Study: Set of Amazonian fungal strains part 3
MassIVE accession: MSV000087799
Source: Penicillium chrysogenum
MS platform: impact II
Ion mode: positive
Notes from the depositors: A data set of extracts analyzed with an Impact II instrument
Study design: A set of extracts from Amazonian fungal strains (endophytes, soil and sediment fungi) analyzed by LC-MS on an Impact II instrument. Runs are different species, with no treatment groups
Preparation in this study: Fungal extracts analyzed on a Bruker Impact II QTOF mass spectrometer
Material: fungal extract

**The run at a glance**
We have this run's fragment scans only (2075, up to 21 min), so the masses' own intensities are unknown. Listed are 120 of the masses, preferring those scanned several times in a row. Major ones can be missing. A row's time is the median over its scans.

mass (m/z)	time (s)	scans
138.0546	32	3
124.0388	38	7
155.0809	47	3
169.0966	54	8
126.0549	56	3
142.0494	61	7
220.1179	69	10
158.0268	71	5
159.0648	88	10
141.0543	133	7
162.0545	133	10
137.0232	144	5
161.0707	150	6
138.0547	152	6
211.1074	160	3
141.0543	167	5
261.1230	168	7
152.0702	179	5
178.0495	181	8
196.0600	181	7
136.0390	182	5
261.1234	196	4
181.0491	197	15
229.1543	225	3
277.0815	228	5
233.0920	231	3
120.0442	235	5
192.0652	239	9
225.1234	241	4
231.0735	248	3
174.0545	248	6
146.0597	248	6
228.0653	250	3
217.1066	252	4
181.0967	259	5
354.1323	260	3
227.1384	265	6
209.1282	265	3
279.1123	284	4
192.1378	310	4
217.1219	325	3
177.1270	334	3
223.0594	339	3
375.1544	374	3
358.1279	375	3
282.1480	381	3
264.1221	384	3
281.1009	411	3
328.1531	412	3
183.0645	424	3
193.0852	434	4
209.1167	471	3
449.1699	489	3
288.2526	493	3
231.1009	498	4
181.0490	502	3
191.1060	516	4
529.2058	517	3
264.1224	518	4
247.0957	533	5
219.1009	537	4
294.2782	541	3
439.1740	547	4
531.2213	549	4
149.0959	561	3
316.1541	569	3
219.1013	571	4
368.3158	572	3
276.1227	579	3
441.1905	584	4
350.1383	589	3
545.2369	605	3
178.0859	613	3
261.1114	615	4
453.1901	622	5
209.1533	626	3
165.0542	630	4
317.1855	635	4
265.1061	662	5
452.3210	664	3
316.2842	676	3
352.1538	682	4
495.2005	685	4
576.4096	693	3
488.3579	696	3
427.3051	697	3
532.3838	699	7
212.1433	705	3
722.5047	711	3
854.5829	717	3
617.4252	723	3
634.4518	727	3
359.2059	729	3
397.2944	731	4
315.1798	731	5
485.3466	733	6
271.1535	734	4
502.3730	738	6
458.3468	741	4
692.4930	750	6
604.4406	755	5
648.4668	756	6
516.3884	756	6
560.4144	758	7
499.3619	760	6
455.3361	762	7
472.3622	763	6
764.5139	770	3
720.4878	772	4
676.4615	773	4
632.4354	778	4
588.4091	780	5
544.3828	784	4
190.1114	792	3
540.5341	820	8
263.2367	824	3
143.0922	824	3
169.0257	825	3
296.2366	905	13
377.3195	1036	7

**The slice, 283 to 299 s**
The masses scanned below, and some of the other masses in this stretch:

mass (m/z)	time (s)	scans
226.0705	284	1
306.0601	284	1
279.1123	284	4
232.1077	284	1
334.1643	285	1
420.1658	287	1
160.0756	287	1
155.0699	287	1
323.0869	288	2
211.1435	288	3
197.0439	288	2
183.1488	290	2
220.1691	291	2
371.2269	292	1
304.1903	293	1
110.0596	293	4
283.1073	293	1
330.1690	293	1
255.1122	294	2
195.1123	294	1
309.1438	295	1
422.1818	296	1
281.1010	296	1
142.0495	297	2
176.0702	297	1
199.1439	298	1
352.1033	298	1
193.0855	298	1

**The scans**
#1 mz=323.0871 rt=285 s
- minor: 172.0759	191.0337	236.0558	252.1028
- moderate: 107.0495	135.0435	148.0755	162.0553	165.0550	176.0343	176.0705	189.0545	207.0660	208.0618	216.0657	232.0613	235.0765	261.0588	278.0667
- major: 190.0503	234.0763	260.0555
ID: Reads as metal adduct ion.

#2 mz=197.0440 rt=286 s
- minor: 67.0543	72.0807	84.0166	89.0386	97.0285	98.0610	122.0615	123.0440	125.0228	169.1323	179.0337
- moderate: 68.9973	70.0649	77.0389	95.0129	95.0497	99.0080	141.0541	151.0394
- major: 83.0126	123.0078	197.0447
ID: Ion C9H9O5+, likely [M+H]+ of C9H8O5; structure open.
Possible structures for C9H8O5 [M+H]+ (probability):
Cc1c(O)cc(C=CC(=O)O)oc1=O (in silico): 0.19
none of these: 0.81

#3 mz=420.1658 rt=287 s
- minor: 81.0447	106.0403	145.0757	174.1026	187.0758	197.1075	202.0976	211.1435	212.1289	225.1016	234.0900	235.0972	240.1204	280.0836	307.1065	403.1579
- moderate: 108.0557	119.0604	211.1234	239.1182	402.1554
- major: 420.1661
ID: Mass differences fit H2O to 402.1554. Ion formula probably C22H22N5O4+.
Possible structures for C22H21N5O4 [M+H]+ (probability):
O=C(Nc1ccc(C(O)C2COCC(=O)N2Cc2ccccn2)cc1)c1cnccn1: 0.19
none of these: 0.81

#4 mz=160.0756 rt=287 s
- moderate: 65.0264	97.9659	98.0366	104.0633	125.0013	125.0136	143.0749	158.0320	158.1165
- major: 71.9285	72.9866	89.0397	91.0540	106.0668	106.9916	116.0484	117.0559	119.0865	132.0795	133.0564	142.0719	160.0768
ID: Ion formula C10H10NO+; adduct and structure open. Some main peaks are unassigned, so the spectrum may be mixed.

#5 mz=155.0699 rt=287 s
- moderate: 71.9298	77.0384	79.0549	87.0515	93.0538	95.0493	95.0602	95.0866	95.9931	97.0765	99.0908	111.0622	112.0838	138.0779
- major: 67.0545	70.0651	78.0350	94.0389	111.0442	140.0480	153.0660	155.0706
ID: Mass differences fit C2H4O2 to 95.0493. Fragments with one fitting formula: 97.0765 C5H9N2+, 95.0866 C7H11+, 79.0549 C6H7+, 77.0384 C6H5+, 67.0545 C5H7+.

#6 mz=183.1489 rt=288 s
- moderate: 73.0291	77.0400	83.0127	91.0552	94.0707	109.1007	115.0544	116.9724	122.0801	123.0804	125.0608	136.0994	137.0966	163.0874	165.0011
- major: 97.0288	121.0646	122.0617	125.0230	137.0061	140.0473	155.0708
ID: Fragments with one fitting formula: 137.0966 C9H13O+, 109.1007 C8H13+.

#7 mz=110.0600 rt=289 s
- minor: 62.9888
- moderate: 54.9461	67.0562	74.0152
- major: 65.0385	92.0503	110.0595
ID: Ion formula C6H8NO+; adduct and structure open.

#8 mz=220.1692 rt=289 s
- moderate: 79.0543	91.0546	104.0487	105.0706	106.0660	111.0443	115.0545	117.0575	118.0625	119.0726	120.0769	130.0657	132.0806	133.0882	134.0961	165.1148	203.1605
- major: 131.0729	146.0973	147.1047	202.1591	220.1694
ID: Ion C14H22NO+, likely [M+H]+ of C14H21NO; structure open.

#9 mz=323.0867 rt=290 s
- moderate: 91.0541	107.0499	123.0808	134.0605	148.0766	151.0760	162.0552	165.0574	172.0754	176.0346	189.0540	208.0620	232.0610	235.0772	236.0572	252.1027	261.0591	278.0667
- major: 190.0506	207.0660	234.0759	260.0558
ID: Reads as metal adduct ion.

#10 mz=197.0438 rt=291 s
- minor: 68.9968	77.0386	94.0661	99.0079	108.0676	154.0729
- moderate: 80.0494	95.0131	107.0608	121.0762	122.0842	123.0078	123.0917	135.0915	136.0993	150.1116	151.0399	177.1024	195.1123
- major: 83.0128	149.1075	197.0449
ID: Ion C9H9O5+, likely [M+H]+ of C9H8O5; structure open. Some main peaks are unassigned, so the spectrum may be mixed.

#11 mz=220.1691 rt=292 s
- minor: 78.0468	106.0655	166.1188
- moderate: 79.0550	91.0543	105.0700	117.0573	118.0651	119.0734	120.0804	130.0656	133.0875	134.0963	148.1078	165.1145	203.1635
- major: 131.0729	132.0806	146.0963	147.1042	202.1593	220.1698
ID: Ion C14H22NO+, likely [M+H]+ of C14H21NO; structure open.

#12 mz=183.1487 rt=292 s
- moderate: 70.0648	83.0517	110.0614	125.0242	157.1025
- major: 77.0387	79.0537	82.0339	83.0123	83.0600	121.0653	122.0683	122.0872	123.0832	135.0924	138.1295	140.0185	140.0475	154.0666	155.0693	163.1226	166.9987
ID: Ion formula probably C10H19N2O+. Some main peaks are unassigned, so the spectrum may be mixed.

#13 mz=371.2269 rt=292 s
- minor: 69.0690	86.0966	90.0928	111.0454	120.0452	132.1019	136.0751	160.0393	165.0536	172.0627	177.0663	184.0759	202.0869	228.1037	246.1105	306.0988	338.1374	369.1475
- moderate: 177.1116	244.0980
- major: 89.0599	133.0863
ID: Ion formula probably C17H31N4O5+. The call may need more than this one scan.

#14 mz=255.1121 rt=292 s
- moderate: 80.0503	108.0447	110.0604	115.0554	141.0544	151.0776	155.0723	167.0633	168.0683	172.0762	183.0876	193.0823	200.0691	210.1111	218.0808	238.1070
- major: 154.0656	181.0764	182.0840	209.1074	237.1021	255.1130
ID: Ion C15H15N2O2+, likely [M+H]+ of C15H14N2O2; structure open.
Possible structures for C15H14N2O2 [M+H]+ (probability):
O=C(O)CCCc1nccc2c1[nH]c1ccccc12 (in silico): 0.14
CC(Cc1nccc2c1[nH]c1ccccc12)C(=O)O (in silico): 0.04
none of these: 0.82

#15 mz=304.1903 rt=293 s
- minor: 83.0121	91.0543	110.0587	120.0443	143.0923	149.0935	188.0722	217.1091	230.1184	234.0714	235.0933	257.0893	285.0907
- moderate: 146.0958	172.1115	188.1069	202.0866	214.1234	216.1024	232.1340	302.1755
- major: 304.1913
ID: Ion formula probably C18H26NO3+.

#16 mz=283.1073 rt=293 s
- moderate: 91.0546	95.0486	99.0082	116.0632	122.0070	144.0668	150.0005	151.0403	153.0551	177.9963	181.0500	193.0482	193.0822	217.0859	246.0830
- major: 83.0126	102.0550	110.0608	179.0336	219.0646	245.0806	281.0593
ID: Fragments with one fitting formula: 110.0608 C6H8NO+, 102.0550 C4H8NO2+, 99.0082 C4H3O3+, 91.0546 C7H7+, 83.0126 C4H3O2+. Often a marker: 91.0546 (benzyl or tropylium); isomers are possible.

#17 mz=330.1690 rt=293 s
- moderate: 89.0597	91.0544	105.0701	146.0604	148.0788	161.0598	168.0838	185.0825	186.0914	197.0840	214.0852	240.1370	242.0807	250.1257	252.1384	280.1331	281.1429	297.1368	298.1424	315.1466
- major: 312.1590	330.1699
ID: Ion C19H24NO4+, likely [M+H]+ of C19H23NO4; structure open.
Possible structures for C19H23NO4 [M+H]+ (probability):
COC12CC3(CCC4=C5C(=CC(=O)C(=C53)O1)CCN4C)CCC2O: 0.07
alpha-Hydroxyerysotrine, COc1cc2c(cc1OC)C13CC(OC)C=CC1=CCN3CC2O: 0.07
none of these: 0.86

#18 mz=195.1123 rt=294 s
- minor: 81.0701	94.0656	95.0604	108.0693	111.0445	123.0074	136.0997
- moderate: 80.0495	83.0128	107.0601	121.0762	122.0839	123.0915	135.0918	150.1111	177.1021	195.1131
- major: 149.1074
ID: Ion C10H15N2O2+, likely [M+H]+ of C10H14N2O2; structure open. Class: Diazines.
Possible structures for C10H14N2O2 [M+H]+ (probability):
4-(5,6-dimethylpyrazin-2-yl)butanoic acid, Cc1ncc(CCCC(=O)O)nc1C: 0.10
Cc1cnc(C)c(CCCC(=O)O)n1 (in silico): 0.07
Cc1cnc(CCCC(=O)O)c(C)n1 (in silico): 0.04
none of these: 0.79

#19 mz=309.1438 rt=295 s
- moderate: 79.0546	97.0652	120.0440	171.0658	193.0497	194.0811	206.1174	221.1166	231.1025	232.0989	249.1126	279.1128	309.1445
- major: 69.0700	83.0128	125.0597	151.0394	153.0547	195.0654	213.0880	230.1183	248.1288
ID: Fragments with one fitting formula: 97.0652 C6H9O+, 83.0128 C4H3O2+, 79.0546 C6H7+, 69.0700 C5H9+. Tentative formulas, best first: C15H21N2O5+ 0.59. If right, neutral C15H20N2O5, [M+H]+.

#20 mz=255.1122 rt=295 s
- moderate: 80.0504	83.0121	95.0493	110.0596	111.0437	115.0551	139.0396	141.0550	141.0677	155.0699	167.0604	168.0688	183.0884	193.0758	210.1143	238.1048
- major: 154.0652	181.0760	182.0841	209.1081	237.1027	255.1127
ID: Ion C15H15N2O2+, likely [M+H]+ of C15H14N2O2; structure open.
Possible structures for C15H14N2O2 [M+H]+ (probability):
O=C(O)CCCc1nccc2c1[nH]c1ccccc12 (in silico): 0.14
CC(Cc1nccc2c1[nH]c1ccccc12)C(=O)O (in silico): 0.04
none of these: 0.82

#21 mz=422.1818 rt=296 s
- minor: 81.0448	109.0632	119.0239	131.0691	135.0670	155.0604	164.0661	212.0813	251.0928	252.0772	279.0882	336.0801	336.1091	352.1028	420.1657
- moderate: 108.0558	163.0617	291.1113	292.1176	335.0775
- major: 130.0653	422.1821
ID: Fragments with one fitting formula: 130.0653 C9H8N+, 81.0448 C4H5N2+. Often a marker: 130.0653 (indole methylene); isomers are possible.

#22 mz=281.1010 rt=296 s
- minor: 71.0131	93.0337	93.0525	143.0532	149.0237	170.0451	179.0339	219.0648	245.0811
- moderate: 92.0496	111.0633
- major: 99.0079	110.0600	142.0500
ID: Fragments with one fitting formula: 142.0500 C6H8NO3+, 99.0079 C4H3O3+, 92.0496 C6H6N+.

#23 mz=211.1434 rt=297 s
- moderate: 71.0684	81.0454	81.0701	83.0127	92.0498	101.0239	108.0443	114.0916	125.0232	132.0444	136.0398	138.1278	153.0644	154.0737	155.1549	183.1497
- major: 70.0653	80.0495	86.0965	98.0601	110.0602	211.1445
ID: Mass differences fit CO to 183.1497. [M+H]+ of C11H18N2O2; probably Cyclo(proline-leucine), CC(C)CC1NC(=O)C2CCCN2C1=O or a near isomer. Class: Carboxylic acids and derivatives.

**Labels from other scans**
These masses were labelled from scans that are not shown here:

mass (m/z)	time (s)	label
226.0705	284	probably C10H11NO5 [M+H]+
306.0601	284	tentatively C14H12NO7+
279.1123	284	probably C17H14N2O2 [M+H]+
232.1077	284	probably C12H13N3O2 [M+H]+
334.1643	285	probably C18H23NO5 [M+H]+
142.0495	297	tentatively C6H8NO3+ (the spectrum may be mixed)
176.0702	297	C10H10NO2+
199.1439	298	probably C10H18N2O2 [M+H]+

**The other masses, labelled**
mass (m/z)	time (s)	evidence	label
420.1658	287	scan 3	tentatively C22H22N5O4+
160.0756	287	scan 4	probably C10H10NO+ (the spectrum may be mixed)
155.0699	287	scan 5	unknown
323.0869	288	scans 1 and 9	probably a metal adduct ion
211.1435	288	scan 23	likely Cyclo(proline-leucine) or an isomer, C11H18N2O2 [M+H]+
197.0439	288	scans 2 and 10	probably C9H8O5 [M+H]+
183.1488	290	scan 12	tentatively C10H19N2O+ (the spectrum may be mixed)
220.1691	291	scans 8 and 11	probably C14H21NO [M+H]+
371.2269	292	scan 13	tentatively C17H31N4O5+
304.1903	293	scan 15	tentatively C18H26NO3+
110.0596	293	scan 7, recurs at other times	C6H8NO+ (perhaps background, or a peak's tail)
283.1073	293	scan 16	unknown
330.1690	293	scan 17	probably C19H23NO4 [M+H]+
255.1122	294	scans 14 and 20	probably C15H14N2O2 [M+H]+
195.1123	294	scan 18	probably C10H14N2O2 [M+H]+
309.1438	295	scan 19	unknown
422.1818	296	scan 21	unknown
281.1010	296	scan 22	unknown
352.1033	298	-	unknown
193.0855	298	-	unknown